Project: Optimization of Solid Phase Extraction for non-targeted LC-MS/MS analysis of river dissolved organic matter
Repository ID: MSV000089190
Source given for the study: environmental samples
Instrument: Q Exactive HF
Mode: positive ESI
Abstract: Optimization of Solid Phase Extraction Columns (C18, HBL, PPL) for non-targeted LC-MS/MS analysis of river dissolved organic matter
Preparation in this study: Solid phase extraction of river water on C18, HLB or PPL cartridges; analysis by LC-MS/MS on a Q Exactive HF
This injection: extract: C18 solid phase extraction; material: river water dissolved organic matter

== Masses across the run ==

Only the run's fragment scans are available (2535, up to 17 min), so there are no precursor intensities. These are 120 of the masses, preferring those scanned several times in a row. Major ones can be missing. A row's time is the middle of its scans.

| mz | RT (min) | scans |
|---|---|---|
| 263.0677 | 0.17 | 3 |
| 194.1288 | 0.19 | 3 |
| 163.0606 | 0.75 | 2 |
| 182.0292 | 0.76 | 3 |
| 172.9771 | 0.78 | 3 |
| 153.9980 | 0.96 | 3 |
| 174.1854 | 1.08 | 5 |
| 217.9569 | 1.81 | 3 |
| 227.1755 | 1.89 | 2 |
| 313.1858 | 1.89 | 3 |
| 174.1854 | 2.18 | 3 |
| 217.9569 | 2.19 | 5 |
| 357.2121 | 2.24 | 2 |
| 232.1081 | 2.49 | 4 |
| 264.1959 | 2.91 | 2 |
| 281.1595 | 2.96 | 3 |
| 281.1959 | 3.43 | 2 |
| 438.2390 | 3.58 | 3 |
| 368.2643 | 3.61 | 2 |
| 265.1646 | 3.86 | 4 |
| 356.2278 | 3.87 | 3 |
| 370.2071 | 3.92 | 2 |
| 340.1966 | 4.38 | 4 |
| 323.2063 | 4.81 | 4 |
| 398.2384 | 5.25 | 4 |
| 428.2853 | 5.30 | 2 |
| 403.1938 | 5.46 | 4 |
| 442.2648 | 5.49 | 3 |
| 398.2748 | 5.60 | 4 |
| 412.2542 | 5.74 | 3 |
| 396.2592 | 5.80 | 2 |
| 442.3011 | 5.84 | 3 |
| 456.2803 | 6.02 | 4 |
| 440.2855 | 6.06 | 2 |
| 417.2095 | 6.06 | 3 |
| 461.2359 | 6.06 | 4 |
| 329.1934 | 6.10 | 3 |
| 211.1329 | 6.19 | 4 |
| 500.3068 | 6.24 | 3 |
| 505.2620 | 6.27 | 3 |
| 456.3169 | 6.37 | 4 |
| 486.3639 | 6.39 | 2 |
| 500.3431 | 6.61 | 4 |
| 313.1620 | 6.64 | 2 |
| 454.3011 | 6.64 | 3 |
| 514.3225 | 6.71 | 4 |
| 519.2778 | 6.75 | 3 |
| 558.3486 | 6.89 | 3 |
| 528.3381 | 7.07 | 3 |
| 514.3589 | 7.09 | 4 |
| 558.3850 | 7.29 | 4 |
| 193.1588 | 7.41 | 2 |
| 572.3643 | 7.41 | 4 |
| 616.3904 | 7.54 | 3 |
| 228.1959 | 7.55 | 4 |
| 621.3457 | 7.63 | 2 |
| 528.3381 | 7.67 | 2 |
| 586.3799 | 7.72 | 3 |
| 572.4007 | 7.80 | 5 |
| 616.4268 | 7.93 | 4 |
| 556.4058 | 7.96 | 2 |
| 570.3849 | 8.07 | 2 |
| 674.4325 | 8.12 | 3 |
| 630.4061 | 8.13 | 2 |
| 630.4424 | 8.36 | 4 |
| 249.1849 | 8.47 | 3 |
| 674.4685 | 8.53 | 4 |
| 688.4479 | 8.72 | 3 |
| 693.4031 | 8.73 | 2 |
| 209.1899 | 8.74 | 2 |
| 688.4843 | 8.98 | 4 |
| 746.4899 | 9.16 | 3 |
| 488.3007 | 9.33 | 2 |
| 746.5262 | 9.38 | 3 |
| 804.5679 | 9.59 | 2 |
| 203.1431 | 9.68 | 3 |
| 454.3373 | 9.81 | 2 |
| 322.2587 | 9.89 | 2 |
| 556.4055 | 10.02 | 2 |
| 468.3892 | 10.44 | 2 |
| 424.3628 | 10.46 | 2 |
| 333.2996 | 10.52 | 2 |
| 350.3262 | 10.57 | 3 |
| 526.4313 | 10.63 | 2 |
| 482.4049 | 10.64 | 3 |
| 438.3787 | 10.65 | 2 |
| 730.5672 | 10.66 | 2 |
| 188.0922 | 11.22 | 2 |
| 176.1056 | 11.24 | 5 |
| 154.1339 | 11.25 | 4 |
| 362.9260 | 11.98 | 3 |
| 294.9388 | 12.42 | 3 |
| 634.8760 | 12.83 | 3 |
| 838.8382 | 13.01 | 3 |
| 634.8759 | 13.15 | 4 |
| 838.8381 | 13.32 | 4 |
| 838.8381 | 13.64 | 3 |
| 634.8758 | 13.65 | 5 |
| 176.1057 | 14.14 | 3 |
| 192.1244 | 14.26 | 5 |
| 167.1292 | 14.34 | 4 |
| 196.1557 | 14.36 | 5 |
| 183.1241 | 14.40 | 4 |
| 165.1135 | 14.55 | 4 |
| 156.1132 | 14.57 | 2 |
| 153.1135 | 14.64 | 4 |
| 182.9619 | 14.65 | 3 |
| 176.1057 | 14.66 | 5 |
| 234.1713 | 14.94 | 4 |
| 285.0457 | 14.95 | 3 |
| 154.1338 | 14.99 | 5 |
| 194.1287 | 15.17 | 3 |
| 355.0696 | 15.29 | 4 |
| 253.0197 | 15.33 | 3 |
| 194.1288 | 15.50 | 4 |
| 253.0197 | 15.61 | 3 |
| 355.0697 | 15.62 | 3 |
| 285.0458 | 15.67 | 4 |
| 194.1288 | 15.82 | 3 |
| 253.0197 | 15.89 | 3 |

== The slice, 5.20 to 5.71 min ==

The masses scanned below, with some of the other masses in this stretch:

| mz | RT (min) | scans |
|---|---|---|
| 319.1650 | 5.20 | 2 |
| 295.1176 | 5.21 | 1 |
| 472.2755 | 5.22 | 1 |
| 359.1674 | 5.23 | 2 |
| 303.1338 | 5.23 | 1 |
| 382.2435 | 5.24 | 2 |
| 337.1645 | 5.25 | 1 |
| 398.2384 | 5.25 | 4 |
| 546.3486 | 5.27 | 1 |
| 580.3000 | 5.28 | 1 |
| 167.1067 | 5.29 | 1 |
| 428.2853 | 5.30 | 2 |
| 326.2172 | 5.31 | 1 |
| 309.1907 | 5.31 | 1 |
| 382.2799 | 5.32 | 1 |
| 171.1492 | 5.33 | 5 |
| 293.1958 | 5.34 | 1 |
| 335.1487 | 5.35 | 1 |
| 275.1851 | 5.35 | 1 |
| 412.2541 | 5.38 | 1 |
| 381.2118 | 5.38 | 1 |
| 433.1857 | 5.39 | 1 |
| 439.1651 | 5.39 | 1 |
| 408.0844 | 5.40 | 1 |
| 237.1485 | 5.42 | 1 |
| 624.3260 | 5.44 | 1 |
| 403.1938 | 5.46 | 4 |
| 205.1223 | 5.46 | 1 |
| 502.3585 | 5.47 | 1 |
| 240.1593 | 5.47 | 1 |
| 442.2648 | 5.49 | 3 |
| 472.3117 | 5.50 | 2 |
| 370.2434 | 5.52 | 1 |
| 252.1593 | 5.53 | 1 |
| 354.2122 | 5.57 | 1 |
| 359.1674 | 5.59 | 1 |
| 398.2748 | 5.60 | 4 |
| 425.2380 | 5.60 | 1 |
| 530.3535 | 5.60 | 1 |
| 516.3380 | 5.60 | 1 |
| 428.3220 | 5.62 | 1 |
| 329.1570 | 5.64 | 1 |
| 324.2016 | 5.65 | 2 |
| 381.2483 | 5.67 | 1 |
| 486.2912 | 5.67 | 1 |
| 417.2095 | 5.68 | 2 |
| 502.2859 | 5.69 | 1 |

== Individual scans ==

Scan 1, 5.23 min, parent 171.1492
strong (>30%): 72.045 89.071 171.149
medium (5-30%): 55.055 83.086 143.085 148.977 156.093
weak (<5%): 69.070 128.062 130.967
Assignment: Tentatively 3-Cyclohexyl-1,1-dimethylurea, CN(C)C(=O)NC1CCCCC1 (C9H18N2O, [M+H]+).
Ranked candidates for C9H18N2O [M+H]+:
- 3-Cyclohexyl-1,1-dimethylurea, CN(C)C(=O)NC1CCCCC1: 0.55
- other: 0.45
Peak assignments:
- m/z 171.149 precursor
- m/z 89.071 C3H9N2O+ (C6H10 lost)
- m/z 83.086 C6H11+ (C3H8N2O lost)
- m/z 72.045 C3H6NO+ (C6H13N lost)
- m/z 55.055 C4H7+

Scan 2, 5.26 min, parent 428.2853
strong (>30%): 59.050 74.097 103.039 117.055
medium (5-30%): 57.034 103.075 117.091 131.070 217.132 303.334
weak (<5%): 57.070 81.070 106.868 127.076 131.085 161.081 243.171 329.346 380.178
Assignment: Ion formula probably C19H42NO9+.
Peak assignments:
- m/z 161.081 C7H13O4+
- m/z 131.070 C6H11O3+
- m/z 117.091 C6H13O2+
- m/z 117.055 C5H9O3+
- m/z 103.075 C5H11O2+
- m/z 103.039 C4H7O3+
- m/z 59.050 C3H7O+
- m/z 57.070 C4H9+
- m/z 57.034 C3H5O+

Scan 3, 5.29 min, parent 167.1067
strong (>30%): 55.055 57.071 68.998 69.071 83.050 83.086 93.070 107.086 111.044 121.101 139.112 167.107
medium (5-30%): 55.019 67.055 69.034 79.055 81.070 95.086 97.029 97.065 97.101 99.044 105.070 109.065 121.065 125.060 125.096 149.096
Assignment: The ion is C10H15O2+.
Peak assignments:
- m/z 167.107 precursor
- m/z 149.096 C10H13O+ (H2O lost)
- m/z 139.112 C9H15O+ (CO lost)
- m/z 125.096 C8H13O+ (C2H2O lost)
- m/z 125.060 C7H9O2+ (C3H6 lost)
- m/z 121.101 C9H13+ (CH2O2 lost)
- m/z 121.065 C8H9O+ (C2H6O lost)
- m/z 111.044 C6H7O2+ (C4H8 lost)
- m/z 109.065 C7H9O+ (C3H6O lost)
- m/z 107.086 C8H11+ (C2H4O2 lost)
- m/z 105.070 C8H9+ (C2H6O2 lost)
- m/z 99.044 C5H7O2+ (C5H8 lost)
- m/z 97.101 C7H13+ (C3H2O2 lost)
- m/z 97.065 C6H9O+ (C4H6O lost)
- m/z 97.029 C5H5O2+ (C5H10 lost)
- m/z 95.086 C7H11+ (C3H4O2 lost)
- m/z 93.070 C7H9+ (C3H6O2 lost)
- m/z 83.086 C6H11+ (C4H4O2 lost)
- m/z 83.050 C5H7O+ (C5H8O lost)
- m/z 81.070 C6H9+ (C4H6O2 lost)
- m/z 79.055 C6H7+ (C4H8O2 lost)
- m/z 69.071 C5H9+ (C5H6O2 lost)
- m/z 69.034 C4H5O+ (C6H10O lost)
- m/z 68.998 C3HO2+ (C7H14 lost)
- m/z 67.055 C5H7+
- m/z 57.071 C4H9+
- m/z 55.055 C4H7+
- m/z 55.019 C3H3O+

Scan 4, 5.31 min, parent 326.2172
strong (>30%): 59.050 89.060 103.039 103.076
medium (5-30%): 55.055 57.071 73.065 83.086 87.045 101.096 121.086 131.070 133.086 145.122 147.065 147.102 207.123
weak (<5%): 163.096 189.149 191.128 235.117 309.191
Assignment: Ion C14H32NO7+, likely [M+NH4]+ of C14H28O7; structure open.
Ranked candidates for C14H28O7 [M+NH4]+:
- 2-[2-[2-[2-(2-butoxyethoxy)ethoxy]ethoxy]ethoxy]acetic acid, CCCCOCCOCCOCCOCCOCC(=O)O: 0.46
- other: 0.54
Peak assignments:
- m/z 207.123 C9H19O5+
- m/z 147.102 C7H15O3+
- m/z 147.065 C6H11O4+
- m/z 145.122 C8H17O2+
- m/z 133.086 C6H13O3+
- m/z 131.070 C6H11O3+
- m/z 121.086 C5H13O3+
- m/z 103.076 C5H11O2+
- m/z 103.039 C4H7O3+
- m/z 101.096 C6H13O+
- m/z 89.060 C4H9O2+
- m/z 87.045 C4H7O2+
- m/z 83.086 C6H11+
- m/z 73.065 C4H9O+
- m/z 59.050 C3H7O+
- m/z 57.071 C4H9+
- m/z 55.055 C4H7+

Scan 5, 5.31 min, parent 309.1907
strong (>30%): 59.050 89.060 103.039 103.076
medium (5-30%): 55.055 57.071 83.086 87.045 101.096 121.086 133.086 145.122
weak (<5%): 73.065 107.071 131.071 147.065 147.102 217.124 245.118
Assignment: Appears at about the same time as scan 4, and together they fit one molecule, C14H28O7, as [M+NH4]+ there and [M+H]+ here. That would make the ion C14H29O7+.
Ranked candidates for C14H28O7 [M+H]+:
- 2-[2-[2-[2-(2-butoxyethoxy)ethoxy]ethoxy]ethoxy]acetic acid, CCCCOCCOCCOCCOCCOCC(=O)O: 0.41
- other: 0.59
Peak assignments:
- m/z 145.122 C8H17O2+
- m/z 133.086 C6H13O3+
- m/z 131.071 C6H11O3+
- m/z 121.086 C5H13O3+
- m/z 103.076 C5H11O2+
- m/z 103.039 C4H7O3+
- m/z 101.096 C6H13O+
- m/z 89.060 C4H9O2+
- m/z 87.045 C4H7O2+
- m/z 83.086 C6H11+
- m/z 73.065 C4H9O+
- m/z 59.050 C3H7O+
- m/z 57.071 C4H9+
- m/z 55.055 C4H7+

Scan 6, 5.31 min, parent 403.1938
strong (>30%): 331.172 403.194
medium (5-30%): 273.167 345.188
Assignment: Ion C17H32NaO9+, likely [M+Na]+ of C17H32O9; structure open. Likely class: Carboxylic acids and derivatives.
Ranked candidates for C17H32O9 [M+Na]+:
- C=CCOCCOCCOCCOCCOCCOCCOCC(=O)O: 0.21
- C=COCCOCCOCCOCCOCCOCCOCCC(=O)O: 0.13
- C=CC(=O)OCCOCCOCCOCCOCCOCCOCCO: 0.04
- other: 0.62
Peak assignments:
- m/z 403.194 precursor
- m/z 345.188 C15H30NaO7+ (C2H2O2 lost)
- m/z 331.172 C14H28NaO7+ (C3H4O2 lost)
- m/z 273.167 C12H26NaO5+

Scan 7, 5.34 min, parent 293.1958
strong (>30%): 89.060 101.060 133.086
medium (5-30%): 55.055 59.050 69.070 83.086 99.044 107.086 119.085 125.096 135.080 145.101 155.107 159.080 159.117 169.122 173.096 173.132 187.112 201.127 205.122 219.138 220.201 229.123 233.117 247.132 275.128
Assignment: Ion C14H29O6+, likely [M+H]+ of C14H28O6; structure open.
Peak assignments:
- m/z 205.122 C13H17O2+
- m/z 173.132 C13H17+
- m/z 159.117 C12H15+
- m/z 159.080 C11H11O+
- m/z 155.107 C9H15O2+
- m/z 145.101 C11H13+
- m/z 135.080 C9H11O+
- m/z 133.086 C6H13O3+
- m/z 125.096 C8H13O+
- m/z 119.085 C9H11+
- m/z 107.086 C8H11+
- m/z 101.060 C5H9O2+
- m/z 99.044 C5H7O2+
- m/z 89.060 C4H9O2+
- m/z 83.086 C6H11+
- m/z 69.070 C5H9+
- m/z 59.050 C3H7O+
- m/z 55.055 C4H7+

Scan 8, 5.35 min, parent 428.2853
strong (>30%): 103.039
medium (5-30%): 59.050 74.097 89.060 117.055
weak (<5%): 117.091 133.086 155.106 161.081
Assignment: Ion C19H42NO9+, likely [M+NH4]+ of C19H38O9; structure open.
Peak assignments:
- m/z 117.055 C5H9O3+
- m/z 103.039 C4H7O3+
- m/z 89.060 C4H9O2+
- m/z 59.050 C3H7O+

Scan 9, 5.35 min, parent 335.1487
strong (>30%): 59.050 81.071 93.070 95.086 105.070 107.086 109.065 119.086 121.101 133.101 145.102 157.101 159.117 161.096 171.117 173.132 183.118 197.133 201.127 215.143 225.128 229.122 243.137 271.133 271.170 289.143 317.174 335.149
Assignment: Ion C18H23O6+, likely [M+H]+ of C18H22O6; structure open.
Peak assignments:
- m/z 335.149 precursor
- m/z 289.143 C17H21O4+ (CH2O2 lost)
- m/z 271.133 C17H19O3+ (CH2O2 + H2O lost)
- m/z 243.137 C16H19O2+ (C2H4O4 lost)
- m/z 229.122 C15H17O2+
- m/z 225.128 C16H17O+
- m/z 215.143 C15H19O+
- m/z 201.127 C14H17O+
- m/z 197.133 C15H17+
- m/z 183.118 C14H15+
- m/z 173.132 C13H17+
- m/z 171.117 C13H15+
- m/z 161.096 C11H13O+
- m/z 159.117 C12H15+
- m/z 157.101 C12H13+
- m/z 145.102 C11H13+
- m/z 133.101 C10H13+
- m/z 121.101 C9H13+
- m/z 119.086 C9H11+
- m/z 109.065 C7H9O+
- m/z 107.086 C8H11+
- m/z 105.070 C8H9+
- m/z 95.086 C7H11+
- m/z 93.070 C7H9+
- m/z 81.071 C6H9+
- m/z 59.050 C3H7O+

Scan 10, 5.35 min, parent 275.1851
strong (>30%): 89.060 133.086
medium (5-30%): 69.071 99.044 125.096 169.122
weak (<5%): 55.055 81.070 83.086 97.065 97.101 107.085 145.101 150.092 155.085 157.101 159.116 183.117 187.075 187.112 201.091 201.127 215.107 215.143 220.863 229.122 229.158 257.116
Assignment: Comes out with scan 7, and the two masses fit one molecule, C14H28O6, as [M+H]+ there and [M+H-H2O]+ here. The ion is then C14H27O5+.
Peak assignments:
- m/z 169.122 C10H17O2+
- m/z 133.086 C6H13O3+
- m/z 125.096 C8H13O+
- m/z 99.044 C5H7O2+
- m/z 89.060 C4H9O2+
- m/z 83.086 C6H11+
- m/z 69.071 C5H9+
- m/z 55.055 C4H7+

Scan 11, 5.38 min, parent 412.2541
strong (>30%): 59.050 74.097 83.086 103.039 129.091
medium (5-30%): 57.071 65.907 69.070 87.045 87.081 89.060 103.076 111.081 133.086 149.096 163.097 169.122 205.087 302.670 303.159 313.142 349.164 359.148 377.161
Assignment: The ion is C18H38NO9+. This scan alone may not settle the call.
Peak assignments:
- m/z 205.087 C12H13O3+
- m/z 169.122 C10H17O2+
- m/z 163.097 C7H15O4+
- m/z 149.096 C10H13O+
- m/z 133.086 C6H13O3+
- m/z 129.091 C7H13O2+
- m/z 111.081 C7H11O+
- m/z 103.076 C5H11O2+
- m/z 103.039 C4H7O3+
- m/z 89.060 C4H9O2+
- m/z 87.081 C5H11O+
- m/z 87.045 C4H7O2+
- m/z 83.086 C6H11+
- m/z 69.070 C5H9+
- m/z 59.050 C3H7O+
- m/z 57.071 C4H9+

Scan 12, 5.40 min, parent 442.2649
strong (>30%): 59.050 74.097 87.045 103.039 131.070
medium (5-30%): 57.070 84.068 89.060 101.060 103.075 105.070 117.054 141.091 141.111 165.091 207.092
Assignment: The ion is C19H40NO10+. Likely class: Carboxylic acids and derivatives.
Peak assignments:
- m/z 165.091 C10H13O2+
- m/z 141.091 C8H13O2+
- m/z 131.070 C6H11O3+
- m/z 117.054 C5H9O3+
- m/z 105.070 C8H9+
- m/z 103.075 C5H11O2+
- m/z 103.039 C4H7O3+
- m/z 101.060 C5H9O2+
- m/z 89.060 C4H9O2+
- m/z 87.045 C4H7O2+
- m/z 59.050 C3H7O+
- m/z 57.070 C4H9+

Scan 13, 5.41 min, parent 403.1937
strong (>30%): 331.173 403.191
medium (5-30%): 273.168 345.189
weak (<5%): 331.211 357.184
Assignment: Formula candidates: C17H32NaO9+ 0.70. Top candidate: [M+Na]+ of C17H32O9. Assuming C17H32NaO9+: assigned ions: 345.189 C15H30NaO7+, 331.173 C14H28NaO7+, 273.168 C12H26NaO5+. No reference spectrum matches.

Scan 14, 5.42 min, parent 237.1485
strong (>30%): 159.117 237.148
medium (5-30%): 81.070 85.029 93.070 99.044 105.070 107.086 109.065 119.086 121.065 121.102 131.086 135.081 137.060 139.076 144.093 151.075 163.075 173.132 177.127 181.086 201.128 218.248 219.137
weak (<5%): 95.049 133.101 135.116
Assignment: The ion is C14H21O3+.
Peak assignments:
- m/z 237.148 precursor
- m/z 219.137 C14H19O2+ (H2O lost)
- m/z 201.128 C14H17O+ (2 H2O lost)
- m/z 181.086 C10H13O3+ (C4H8 lost)
- m/z 177.127 C12H17O+ (C2H4O2 lost)
- m/z 173.132 C13H17+ (CH2O2 + H2O lost)
- m/z 163.075 C10H11O2+ (C4H10O lost)
- m/z 159.117 C12H15+ (C2H6O3 lost)
- m/z 151.075 C9H11O2+ (C5H10O lost)
- m/z 144.093 C11H12+•
- m/z 139.076 C8H11O2+ (C6H10O lost)
- m/z 137.060 C8H9O2+
- m/z 135.116 C10H15+
- m/z 135.081 C9H11O+
- m/z 133.101 C10H13+
- m/z 131.086 C10H11+
- m/z 121.102 C9H13+
- m/z 121.065 C8H9O+
- m/z 119.086 C9H11+
- m/z 109.065 C7H9O+
- m/z 107.086 C8H11+
- m/z 105.070 C8H9+
- m/z 99.044 C5H7O2+
- m/z 95.049 C6H7O+
- m/z 93.070 C7H9+
- m/z 85.029 C4H5O2+
- m/z 81.070 C6H9+

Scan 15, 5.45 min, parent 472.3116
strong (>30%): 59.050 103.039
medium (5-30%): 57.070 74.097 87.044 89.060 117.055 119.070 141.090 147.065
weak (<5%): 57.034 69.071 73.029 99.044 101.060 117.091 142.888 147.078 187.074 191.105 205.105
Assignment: The ion is C21H46NO10+. Likely class: Carboxylic acids and derivatives.
Peak assignments:
- m/z 147.065 C6H11O4+
- m/z 141.090 C8H13O2+
- m/z 119.070 C5H11O3+
- m/z 117.055 C5H9O3+
- m/z 103.039 C4H7O3+
- m/z 99.044 C5H7O2+
- m/z 89.060 C4H9O2+
- m/z 87.044 C4H7O2+
- m/z 59.050 C3H7O+
- m/z 57.070 C4H9+

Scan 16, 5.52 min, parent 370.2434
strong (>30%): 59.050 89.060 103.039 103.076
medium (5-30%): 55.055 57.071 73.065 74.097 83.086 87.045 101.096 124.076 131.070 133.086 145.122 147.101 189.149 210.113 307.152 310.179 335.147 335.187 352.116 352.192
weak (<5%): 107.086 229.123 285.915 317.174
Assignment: The ion is C16H36NO8+.
Peak assignments:
- m/z 189.149 C10H21O3+
- m/z 147.101 C7H15O3+
- m/z 145.122 C8H17O2+
- m/z 133.086 C6H13O3+
- m/z 131.070 C6H11O3+
- m/z 107.086 C8H11+
- m/z 103.076 C5H11O2+
- m/z 103.039 C4H7O3+
- m/z 101.096 C6H13O+
- m/z 89.060 C4H9O2+
- m/z 87.045 C4H7O2+
- m/z 83.086 C6H11+
- m/z 73.065 C4H9O+
- m/z 59.050 C3H7O+
- m/z 57.071 C4H9+
- m/z 55.055 C4H7+

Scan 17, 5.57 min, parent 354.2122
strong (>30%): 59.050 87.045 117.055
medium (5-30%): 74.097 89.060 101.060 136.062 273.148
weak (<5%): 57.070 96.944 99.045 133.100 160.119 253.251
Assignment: Ion formula probably C15H32NO8+.
Peak assignments:
- m/z 117.055 C5H9O3+
- m/z 101.060 C5H9O2+
- m/z 99.045 C5H7O2+
- m/z 89.060 C4H9O2+
- m/z 87.045 C4H7O2+
- m/z 59.050 C3H7O+

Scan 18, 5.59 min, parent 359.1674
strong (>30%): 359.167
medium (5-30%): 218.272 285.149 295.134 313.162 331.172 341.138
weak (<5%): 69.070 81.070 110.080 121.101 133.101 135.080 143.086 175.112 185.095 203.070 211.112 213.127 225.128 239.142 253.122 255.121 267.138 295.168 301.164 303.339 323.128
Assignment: Ion formula probably C15H28NaO8+. Another ion of the same compound would help confirm this.
Peak assignments:
- m/z 359.167 precursor
- m/z 313.162 C14H26NaO6+ (CH2O2 lost)
- m/z 301.164 C15H25O6+
- m/z 255.121 C11H20NaO5+
- m/z 203.070 C12H11O3+
- m/z 185.095 C13H13O+
- m/z 175.112 C12H15O+
- m/z 143.086 C11H11+
- m/z 135.080 C9H11O+
- m/z 133.101 C10H13+
- m/z 121.101 C9H13+
- m/z 81.070 C6H9+
- m/z 69.070 C5H9+

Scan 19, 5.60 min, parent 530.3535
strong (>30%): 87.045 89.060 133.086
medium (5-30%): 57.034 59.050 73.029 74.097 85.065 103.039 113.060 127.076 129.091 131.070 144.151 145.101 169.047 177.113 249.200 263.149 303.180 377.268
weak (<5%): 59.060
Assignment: The ion is C24H52NO11+.
Peak assignments:
- m/z 263.149 C12H23O6+
- m/z 177.113 C8H17O4+
- m/z 145.101 C11H13+
- m/z 133.086 C6H13O3+
- m/z 131.070 C6H11O3+
- m/z 129.091 C7H13O2+
- m/z 127.076 C7H11O2+
- m/z 113.060 C6H9O2+
- m/z 103.039 C4H7O3+
- m/z 89.060 C4H9O2+
- m/z 87.045 C4H7O2+
- m/z 85.065 C5H9O+
- m/z 73.029 C3H5O2+
- m/z 59.050 C3H7O+
- m/z 57.034 C3H5O+

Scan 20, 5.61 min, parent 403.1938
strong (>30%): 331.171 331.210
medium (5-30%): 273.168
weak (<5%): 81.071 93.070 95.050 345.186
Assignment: Ion C17H32NaO9+, likely [M+Na]+ of C17H32O9; structure open. Likely class: Carboxylic acids and derivatives.
Ranked candidates for C17H32O9 [M+Na]+:
- C=COCCOCCOCCOCCOCCOCCOCCC(=O)O: 0.43
- C=CCOCCOCCOCCOCCOCCOCCOCC(=O)O: 0.20
- other: 0.37
Peak assignments:
- m/z 331.210 C15H32NaO6+ (C2O3 lost)
- m/z 273.168 C12H26NaO5+

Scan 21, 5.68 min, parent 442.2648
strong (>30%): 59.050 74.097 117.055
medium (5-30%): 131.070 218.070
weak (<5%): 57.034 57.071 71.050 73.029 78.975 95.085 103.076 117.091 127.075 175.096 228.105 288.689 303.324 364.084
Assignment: Ion formula probably C19H40NO10+. Likely class: Carboxylic acids and derivatives.
Peak assignments:
- m/z 131.070 C6H11O3+
- m/z 117.055 C5H9O3+
- m/z 103.076 C5H11O2+
- m/z 59.050 C3H7O+

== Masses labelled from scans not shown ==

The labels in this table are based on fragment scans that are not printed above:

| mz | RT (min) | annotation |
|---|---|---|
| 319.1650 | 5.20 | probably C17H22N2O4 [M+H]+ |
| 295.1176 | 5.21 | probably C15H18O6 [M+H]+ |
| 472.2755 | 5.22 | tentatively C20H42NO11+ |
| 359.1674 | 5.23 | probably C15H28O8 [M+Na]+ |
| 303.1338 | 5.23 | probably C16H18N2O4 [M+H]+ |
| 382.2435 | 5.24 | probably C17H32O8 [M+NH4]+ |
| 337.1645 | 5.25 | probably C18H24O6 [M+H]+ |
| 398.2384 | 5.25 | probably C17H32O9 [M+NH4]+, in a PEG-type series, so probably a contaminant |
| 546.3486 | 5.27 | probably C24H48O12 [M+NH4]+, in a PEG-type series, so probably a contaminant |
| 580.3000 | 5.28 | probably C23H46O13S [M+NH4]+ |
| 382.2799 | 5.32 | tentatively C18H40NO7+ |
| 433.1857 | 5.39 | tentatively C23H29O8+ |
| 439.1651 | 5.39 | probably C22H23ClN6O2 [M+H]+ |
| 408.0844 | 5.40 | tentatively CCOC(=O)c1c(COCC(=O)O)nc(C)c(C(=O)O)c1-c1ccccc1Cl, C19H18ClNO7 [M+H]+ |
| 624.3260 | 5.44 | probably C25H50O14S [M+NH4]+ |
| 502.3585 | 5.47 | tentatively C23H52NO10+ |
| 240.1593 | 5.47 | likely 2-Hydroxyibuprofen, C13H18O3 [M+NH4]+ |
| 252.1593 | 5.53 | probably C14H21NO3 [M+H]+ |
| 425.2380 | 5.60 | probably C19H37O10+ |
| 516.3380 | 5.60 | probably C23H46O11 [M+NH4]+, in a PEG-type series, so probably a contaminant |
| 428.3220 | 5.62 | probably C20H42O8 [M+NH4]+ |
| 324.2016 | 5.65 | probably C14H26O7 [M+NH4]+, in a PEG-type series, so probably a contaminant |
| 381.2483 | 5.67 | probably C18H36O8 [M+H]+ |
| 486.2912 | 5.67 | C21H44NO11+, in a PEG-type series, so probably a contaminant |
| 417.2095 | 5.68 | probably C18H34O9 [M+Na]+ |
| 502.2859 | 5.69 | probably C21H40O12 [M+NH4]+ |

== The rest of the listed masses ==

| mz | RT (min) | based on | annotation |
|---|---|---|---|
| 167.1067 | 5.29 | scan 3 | C10H15O2+ |
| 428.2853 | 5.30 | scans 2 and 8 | probably C19H38O9 [M+NH4]+, in a PEG-type series, so probably a contaminant |
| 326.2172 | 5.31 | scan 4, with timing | probably [M+NH4]+ of the molecule that gives 309.1907 (C14H28O7) |
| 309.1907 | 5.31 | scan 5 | probably C14H28O7 [M+H]+ |
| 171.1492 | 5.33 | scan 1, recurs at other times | tentatively 3-Cyclohexyl-1,1-dimethylurea, C9H18N2O [M+H]+ (perhaps background, or a peak's tail) |
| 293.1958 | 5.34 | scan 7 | probably C14H28O6 [M+H]+ |
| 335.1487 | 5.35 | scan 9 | probably C18H22O6 [M+H]+ |
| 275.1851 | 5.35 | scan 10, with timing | probably [M+H-H2O]+ of the molecule that gives 293.1958 (C14H28O6) |
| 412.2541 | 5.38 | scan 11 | probably C18H38NO9+, in a PEG-type series, so probably a contaminant |
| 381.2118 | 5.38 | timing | probably [M+H]+ of the molecule that gives 403.1938 (C17H32O9) |
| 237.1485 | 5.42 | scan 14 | C14H21O3+ |
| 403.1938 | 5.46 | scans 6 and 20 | probably C17H32O9 [M+Na]+ |
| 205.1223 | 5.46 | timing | probably [M+H-H2O]+ of the molecule that gives 240.1593 (likely 2-Hydroxyibuprofen) |
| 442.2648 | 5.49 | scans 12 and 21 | C19H40NO10+, in a PEG-type series, so probably a contaminant |
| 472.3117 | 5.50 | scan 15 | C21H46NO10+, in a PEG-type series, so probably a contaminant |
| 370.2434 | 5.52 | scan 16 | C16H36NO8+ |
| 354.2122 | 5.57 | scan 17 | tentatively C15H32NO8+, in a PEG-type series, so probably a contaminant |
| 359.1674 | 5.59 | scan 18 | tentatively C15H28NaO8+ |
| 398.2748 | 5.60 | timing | probably [M+NH4]+ of the molecule that gives 381.2483 (C18H36O8) |
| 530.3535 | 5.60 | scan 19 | C24H52NO11+, in a PEG-type series, so probably a contaminant |
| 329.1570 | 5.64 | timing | probably [M+Na]+ of the molecule that gives 324.2016 (C14H26O7), in a PEG-type series, so probably a contaminant |

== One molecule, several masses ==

- At 5.31 min, 2 masses probably come from one molecule, C14H28O7: 309.1907 [M+H]+ and 326.2172 [M+NH4]+.
- At 5.34 min, 2 masses probably come from one molecule, C14H28O6: 293.1958 [M+H]+ and 275.1851 [M+H-H2O]+.
- At 5.46 min, 2 masses probably come from one molecule, C17H32O9: 403.1938 [M+Na]+ and 381.2118 [M+H]+.
- At 5.47 min, 2 masses probably come from one molecule, likely 2-Hydroxyibuprofen (C13H18O3): 240.1593 [M+NH4]+ and 205.1223 [M+H-H2O]+.
- At 5.65 min, 2 masses probably come from one molecule, C14H26O7, in a PEG-type series, so probably a contaminant: 324.2016 [M+NH4]+ and 329.1570 [M+Na]+.
- At 5.67 min, 2 masses probably come from one molecule, C18H36O8: 381.2483 [M+H]+ and 398.2748 [M+NH4]+.